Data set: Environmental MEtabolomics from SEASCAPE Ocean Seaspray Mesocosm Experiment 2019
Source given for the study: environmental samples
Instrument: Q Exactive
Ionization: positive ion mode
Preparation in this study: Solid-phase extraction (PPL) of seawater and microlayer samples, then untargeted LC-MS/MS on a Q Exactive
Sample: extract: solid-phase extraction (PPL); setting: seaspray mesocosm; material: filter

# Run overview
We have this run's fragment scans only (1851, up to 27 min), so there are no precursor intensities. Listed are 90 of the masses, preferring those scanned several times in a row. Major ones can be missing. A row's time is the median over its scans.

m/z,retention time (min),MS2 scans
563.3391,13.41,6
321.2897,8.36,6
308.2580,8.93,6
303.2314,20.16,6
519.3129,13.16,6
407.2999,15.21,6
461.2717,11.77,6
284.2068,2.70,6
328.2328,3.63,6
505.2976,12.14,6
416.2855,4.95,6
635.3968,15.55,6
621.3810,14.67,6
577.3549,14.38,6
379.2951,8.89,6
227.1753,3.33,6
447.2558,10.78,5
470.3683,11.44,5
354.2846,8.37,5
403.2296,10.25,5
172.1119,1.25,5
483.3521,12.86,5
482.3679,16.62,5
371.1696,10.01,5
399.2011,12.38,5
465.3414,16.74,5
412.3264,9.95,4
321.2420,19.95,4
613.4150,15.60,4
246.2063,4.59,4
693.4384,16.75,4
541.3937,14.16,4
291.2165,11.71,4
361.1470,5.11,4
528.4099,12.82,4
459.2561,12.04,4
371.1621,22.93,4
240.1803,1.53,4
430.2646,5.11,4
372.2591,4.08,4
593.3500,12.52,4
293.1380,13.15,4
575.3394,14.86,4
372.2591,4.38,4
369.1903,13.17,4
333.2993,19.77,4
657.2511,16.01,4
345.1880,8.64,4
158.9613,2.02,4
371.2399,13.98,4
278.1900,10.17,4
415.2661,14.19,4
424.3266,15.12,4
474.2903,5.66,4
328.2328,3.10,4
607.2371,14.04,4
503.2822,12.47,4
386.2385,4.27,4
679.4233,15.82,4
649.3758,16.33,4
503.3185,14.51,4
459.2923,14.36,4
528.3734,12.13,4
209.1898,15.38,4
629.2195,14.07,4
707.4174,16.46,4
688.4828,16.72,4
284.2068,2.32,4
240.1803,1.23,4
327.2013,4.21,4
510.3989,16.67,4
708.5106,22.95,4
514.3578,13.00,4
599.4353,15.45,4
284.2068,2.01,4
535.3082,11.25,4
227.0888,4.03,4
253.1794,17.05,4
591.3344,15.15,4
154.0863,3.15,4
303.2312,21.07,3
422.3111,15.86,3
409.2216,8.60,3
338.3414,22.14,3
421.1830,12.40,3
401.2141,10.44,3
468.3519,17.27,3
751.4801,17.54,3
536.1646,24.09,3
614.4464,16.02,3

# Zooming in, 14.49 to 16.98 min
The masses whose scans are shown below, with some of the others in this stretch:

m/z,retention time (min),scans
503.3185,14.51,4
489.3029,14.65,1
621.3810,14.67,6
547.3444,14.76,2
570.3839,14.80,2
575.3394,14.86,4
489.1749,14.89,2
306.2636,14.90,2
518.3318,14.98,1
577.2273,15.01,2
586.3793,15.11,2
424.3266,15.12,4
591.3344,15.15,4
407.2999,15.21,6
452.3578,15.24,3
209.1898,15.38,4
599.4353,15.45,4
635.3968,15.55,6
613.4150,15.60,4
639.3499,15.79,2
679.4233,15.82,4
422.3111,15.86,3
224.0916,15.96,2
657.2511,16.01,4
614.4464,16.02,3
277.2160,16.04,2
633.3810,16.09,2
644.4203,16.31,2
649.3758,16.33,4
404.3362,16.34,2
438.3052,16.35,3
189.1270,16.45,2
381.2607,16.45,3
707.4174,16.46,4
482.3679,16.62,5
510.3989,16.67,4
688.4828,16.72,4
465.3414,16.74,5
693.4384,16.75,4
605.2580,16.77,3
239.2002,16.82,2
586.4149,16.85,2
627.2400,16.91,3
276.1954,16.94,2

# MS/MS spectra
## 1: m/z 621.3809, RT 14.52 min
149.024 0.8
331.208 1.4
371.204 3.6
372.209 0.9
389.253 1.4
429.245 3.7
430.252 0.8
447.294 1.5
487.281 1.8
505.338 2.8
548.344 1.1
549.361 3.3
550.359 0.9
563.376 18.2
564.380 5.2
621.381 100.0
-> Best ion formula, uncertain: C29H58NaO12+. (p = 0.69).
Peak assignments:
  149.024 C8H5O3+
  331.208 C15H32NaO6+
  371.204 C17H32NaO7+
  389.253 C20H37O7+
  429.245 C20H38NaO8+
  447.294 C23H43O8+
  621.381 precursor
Possible structures for C29H58O12 [M+Na]+ (probability):
  9% CC(O)COC(C)COC(C)COC(C)COC(C)COC(C)COC(C)COC(C)COC(C)COCC(=O)O (in silico)
  5% CC(CO)OCC(C)OCC(C)OCC(C)OCC(C)OCC(C)OCC(C)OCC(C)OCC(C)OCC(=O)O (in silico)
  86% not listed

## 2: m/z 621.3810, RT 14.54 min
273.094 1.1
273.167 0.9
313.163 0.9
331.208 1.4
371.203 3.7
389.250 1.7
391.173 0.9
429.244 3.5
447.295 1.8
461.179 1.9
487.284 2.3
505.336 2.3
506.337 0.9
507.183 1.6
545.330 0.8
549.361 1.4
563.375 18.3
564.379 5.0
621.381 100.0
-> Best ion formula, uncertain: C29H58NaO12+. (p = 0.69).
Peak assignments:
  273.094 C10H18NaO7+
  273.167 C12H26NaO5+
  313.163 C16H25O6+
  331.208 C15H32NaO6+
  371.203 C17H32NaO7+
  389.250 C18H38NaO7+
  429.244 C20H38NaO8+
  447.295 C23H43O8+
  505.336 C26H49O9+
  563.375 C27H56NaO10+
  621.381 precursor
Possible structures for C29H58O12 [M+Na]+ (probability):
  9% CC(O)COC(C)COC(C)COC(C)COC(C)COC(C)COC(C)COC(C)COC(C)COCC(=O)O (in silico)
  5% CC(CO)OCC(C)OCC(C)OCC(C)OCC(C)OCC(C)OCC(C)OCC(C)OCC(C)OCC(=O)O (in silico)
  86% not listed

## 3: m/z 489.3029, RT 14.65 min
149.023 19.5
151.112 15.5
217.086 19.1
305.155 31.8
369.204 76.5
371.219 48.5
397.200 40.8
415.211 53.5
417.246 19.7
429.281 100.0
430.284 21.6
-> Precursor loses C2H4O2 to 429.281. Small ions: 151.112 C10H15O+.

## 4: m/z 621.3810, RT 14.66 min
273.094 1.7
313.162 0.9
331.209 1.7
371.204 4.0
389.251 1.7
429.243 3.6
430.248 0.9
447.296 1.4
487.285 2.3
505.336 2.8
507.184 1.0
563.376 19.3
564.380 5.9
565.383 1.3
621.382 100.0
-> Best ion formula, uncertain: C29H58NaO12+. (p = 0.69).
Peak assignments:
  273.094 C10H18NaO7+
  313.162 C14H26NaO6+
  331.209 C15H32NaO6+
  371.204 C17H32NaO7+
  389.251 C18H38NaO7+
  505.336 C26H49O9+
  621.382 precursor
Possible structures for C29H58O12 [M+Na]+ (probability):
  9% CC(O)COC(C)COC(C)COC(C)COC(C)COC(C)COC(C)COC(C)COC(C)COCC(=O)O (in silico)
  5% CC(CO)OCC(C)OCC(C)OCC(C)OCC(C)OCC(C)OCC(C)OCC(C)OCC(C)OCC(=O)O (in silico)
  86% not listed

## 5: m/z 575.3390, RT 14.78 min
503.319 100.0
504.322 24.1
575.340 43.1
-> Best ion formula, uncertain: C27H52NaO11+. Another ion of the same compound would help confirm this. (p = 0.74).
Peak assignments:
  503.319 C24H48NaO9+
  575.340 precursor

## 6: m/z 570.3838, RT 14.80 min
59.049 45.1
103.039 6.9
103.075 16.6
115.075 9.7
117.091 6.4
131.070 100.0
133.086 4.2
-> Best ion formula, uncertain: C27H56NO11+. (p = 0.76).
Peak assignments:
  59.049 C3H7O+
  103.039 C4H7O3+
  103.075 C5H11O2+
  115.075 C6H11O2+
  117.091 C6H13O2+
  131.070 C6H11O3+
  133.086 C6H13O3+

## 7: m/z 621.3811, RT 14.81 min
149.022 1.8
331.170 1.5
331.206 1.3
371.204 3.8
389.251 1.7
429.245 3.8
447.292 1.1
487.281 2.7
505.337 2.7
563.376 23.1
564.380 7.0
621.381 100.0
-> Best ion formula, uncertain: C29H58NaO12+. (p = 0.69).
Peak assignments:
  149.022 C8H5O3+
  331.206 C24H27O+
  371.204 C17H32NaO7+
  429.245 C20H38NaO8+
  447.292 C21H44NaO8+
  505.337 C26H49O9+
  563.376 C27H56NaO10+
  621.381 precursor
Possible structures for C29H58O12 [M+Na]+ (probability):
  9% CC(O)COC(C)COC(C)COC(C)COC(C)COC(C)COC(C)COC(C)COC(C)COCC(=O)O (in silico)
  5% CC(CO)OCC(C)OCC(C)OCC(C)OCC(C)OCC(C)OCC(C)OCC(C)OCC(C)OCC(=O)O (in silico)
  86% not listed

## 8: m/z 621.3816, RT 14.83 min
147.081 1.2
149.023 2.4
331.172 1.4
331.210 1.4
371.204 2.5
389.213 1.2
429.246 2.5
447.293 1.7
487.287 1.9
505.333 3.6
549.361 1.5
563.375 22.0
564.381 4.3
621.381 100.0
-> Best ion formula, uncertain: C29H58NaO12+. (p = 0.69).
Peak assignments:
  147.081 C10H11O+
  149.023 C8H5O3+
  331.172 C14H28NaO7+
  331.210 C17H31O6+
  371.204 C17H32NaO7+
  389.213 C17H34NaO8+
  429.246 C20H38NaO8+
  487.287 C23H44NaO9+
  505.333 C24H50NaO9+
  563.375 C27H56NaO10+
  621.381 precursor
Possible structures for C29H58O12 [M+Na]+ (probability):
  9% CC(O)COC(C)COC(C)COC(C)COC(C)COC(C)COC(C)COC(C)COC(C)COCC(=O)O (in silico)
  5% CC(CO)OCC(C)OCC(C)OCC(C)OCC(C)OCC(C)OCC(C)OCC(C)OCC(C)OCC(=O)O (in silico)
  86% not listed

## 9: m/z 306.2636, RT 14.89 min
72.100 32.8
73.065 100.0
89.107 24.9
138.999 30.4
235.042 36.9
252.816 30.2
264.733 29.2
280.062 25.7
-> Best ion formula, uncertain: C16H36NO4+.

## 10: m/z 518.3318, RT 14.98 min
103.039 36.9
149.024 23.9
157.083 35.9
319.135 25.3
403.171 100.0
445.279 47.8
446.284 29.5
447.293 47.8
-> Best ion formula, uncertain: C26H48NO9+.

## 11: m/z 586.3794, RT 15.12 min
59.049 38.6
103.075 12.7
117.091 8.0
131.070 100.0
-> Likely formula C27H52O12 ([M+NH4]+, ion C27H56NO12+). (p = 0.95).
Peak assignments:
  59.049 C3H7O+
  103.075 C5H11O2+
  117.091 C6H13O2+
  131.070 C6H11O3+

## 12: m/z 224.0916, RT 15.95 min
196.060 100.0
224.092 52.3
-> Ion formula C11H14NO4+; adduct and structure open. (p = 1.00).
Peak assignments:
  196.060 C9H10NO4+
  224.092 precursor

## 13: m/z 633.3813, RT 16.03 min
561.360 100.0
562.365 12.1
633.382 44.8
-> Likely formula C30H58O12 ([M+Na]+, ion C30H58NaO12+). Another ion of the same compound would help confirm this. (p = 0.91).
Peak assignments:
  561.360 C27H54NaO10+
  633.382 precursor

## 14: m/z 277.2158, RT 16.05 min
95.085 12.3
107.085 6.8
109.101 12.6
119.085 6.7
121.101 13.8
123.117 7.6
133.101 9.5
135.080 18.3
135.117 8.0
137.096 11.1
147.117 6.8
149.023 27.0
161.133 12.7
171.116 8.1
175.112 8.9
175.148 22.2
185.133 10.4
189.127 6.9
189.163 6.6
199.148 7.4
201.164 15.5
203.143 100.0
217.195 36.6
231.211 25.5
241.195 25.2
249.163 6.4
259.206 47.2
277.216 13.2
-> Ion formula C18H29O2+; adduct and structure open. (p = 1.00).
Peak assignments:
  95.085 C7H11+
  107.085 C8H11+
  109.101 C8H13+
  119.085 C9H11+
  121.101 C9H13+
  123.117 C9H15+
  133.101 C10H13+
  135.080 C9H11O+
  135.117 C10H15+
  137.096 C9H13O+
  147.117 C11H15+
  161.133 C12H17+
  175.112 C12H15O+
  175.148 C13H19+
  189.127 C13H17O+
  189.163 C14H21+
  199.148 C15H19+
  201.164 C15H21+
  203.143 C14H19O+
  217.195 C16H25+
  231.211 C17H27+
  241.195 C18H25+
  259.206 C18H27O+
  277.216 precursor

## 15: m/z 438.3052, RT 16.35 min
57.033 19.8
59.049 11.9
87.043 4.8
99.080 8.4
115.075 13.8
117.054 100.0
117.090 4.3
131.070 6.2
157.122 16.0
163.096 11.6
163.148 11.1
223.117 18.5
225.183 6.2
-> Best ion formula, uncertain: C21H44NO8+. (p = 0.65).
Peak assignments:
  57.033 C3H5O+
  59.049 C3H7O+
  87.043 C4H7O2+
  99.080 C6H11O+
  115.075 C6H11O2+
  117.054 C5H9O3+
  117.090 C6H13O2+
  131.070 C6H11O3+
  157.122 C9H17O2+
  163.096 C7H15O4+
  163.148 C12H19+
  223.117 C9H19O6+

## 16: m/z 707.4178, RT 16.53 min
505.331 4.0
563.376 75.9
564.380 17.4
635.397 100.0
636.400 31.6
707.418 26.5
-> Likely formula C33H64O14 ([M+Na]+, ion C33H64NaO14+). Another ion of the same compound would help confirm this. (p = 0.84).
Peak assignments:
  563.376 C27H56NaO10+
  707.418 precursor

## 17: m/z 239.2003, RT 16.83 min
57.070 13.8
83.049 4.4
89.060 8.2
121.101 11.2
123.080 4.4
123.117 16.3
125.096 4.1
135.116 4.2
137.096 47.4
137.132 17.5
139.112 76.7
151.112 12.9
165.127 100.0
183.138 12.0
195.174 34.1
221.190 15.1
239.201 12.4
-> Ion formula C15H27O2+; adduct and structure open. (p = 1.00).
Peak assignments:
  57.070 C4H9+
  83.049 C5H7O+
  121.101 C9H13+
  123.080 C8H11O+
  123.117 C9H15+
  125.096 C8H13O+
  135.116 C10H15+
  137.096 C9H13O+
  137.132 C10H17+
  139.112 C9H15O+
  151.112 C10H15O+
  165.127 C11H17O+
  183.138 C11H19O2+
  195.174 C13H23O+
  221.190 C15H25O+
  239.201 precursor

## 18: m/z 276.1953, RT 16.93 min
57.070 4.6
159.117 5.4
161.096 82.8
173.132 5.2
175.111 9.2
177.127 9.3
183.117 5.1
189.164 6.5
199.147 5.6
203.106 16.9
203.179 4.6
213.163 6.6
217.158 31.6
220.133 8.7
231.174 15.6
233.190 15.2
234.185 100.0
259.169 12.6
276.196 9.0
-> Ion formula C17H26NO2+; adduct and structure open. (p = 0.98).
Peak assignments:
  57.070 C4H9+
  159.117 C12H15+
  161.096 C11H13O+
  173.132 C13H17+
  175.111 C12H15O+
  177.127 C12H17O+
  183.117 C14H15+
  189.164 C14H21+
  199.147 C15H19+
  203.106 C13H15O2+
  203.179 C15H23+
  213.163 C16H21+
  217.158 C15H21O+
  220.133 C13H18NO2+
  231.174 C16H23O+
  233.190 C16H25O+
  234.185 C15H24NO+
  259.169 C17H23O2+
  276.196 precursor

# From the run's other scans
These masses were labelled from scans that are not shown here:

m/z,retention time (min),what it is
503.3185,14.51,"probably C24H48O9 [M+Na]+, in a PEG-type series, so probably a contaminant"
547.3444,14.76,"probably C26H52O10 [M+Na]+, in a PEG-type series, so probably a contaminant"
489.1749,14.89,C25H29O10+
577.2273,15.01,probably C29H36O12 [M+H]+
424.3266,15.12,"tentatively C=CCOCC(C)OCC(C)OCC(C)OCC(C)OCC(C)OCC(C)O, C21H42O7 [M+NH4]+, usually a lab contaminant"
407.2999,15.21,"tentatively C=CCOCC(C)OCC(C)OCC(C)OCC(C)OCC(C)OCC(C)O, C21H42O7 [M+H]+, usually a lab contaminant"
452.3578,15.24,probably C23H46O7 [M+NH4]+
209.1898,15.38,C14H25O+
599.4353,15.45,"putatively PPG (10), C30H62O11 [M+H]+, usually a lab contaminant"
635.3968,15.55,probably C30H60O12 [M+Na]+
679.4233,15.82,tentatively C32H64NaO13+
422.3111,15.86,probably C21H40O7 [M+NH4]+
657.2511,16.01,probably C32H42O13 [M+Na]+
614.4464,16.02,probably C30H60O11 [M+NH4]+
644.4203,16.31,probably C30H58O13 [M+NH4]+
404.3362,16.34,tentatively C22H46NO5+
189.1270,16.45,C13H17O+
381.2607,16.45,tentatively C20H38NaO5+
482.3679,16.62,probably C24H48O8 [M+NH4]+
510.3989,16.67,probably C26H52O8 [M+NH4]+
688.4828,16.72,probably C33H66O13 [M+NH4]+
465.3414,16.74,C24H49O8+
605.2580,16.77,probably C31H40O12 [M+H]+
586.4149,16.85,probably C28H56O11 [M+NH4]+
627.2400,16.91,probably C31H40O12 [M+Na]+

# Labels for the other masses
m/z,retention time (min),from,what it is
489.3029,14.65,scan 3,unknown
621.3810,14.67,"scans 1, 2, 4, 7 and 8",tentatively C29H58NaO12+
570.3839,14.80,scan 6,tentatively C27H56NO11+
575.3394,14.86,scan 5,tentatively C27H52NaO11+
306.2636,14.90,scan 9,tentatively C16H36NO4+
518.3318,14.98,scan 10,tentatively C26H48NO9+
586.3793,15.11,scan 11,probably C27H52O12 [M+NH4]+
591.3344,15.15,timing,probably [M+Na]+ of the molecule that gives 586.3793 (C27H52O12)
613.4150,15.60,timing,probably [M+H]+ of the molecule that gives 635.3968 (C30H60O12)
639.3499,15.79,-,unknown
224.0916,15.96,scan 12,C11H14NO4+
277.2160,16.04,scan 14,C18H29O2+
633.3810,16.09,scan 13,probably C30H58O12 [M+Na]+
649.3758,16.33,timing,probably [M+Na]+ of the molecule that gives 644.4203 (C30H58O13)
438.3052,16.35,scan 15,tentatively C21H44NO8+
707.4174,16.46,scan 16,probably C33H64O14 [M+Na]+
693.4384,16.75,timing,probably [M+Na]+ of the molecule that gives 688.4828 (C33H66O13)
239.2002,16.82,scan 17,C15H27O2+
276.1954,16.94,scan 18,C17H26NO2+

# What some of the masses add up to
- At 15.11 min, 2 masses probably come from one molecule, C27H52O12: 586.3793 [M+NH4]+ and 591.3344 [M+Na]+.
- At 15.55 min, 2 masses probably come from one molecule, C30H60O12: 635.3968 [M+Na]+ and 613.4150 [M+H]+.
- At 16.31 min, 2 masses probably come from one molecule, C30H58O13: 644.4203 [M+NH4]+ and 649.3758 [M+Na]+.
- At 16.72 min, 2 masses probably come from one molecule, C33H66O13: 688.4828 [M+NH4]+ and 693.4384 [M+Na]+.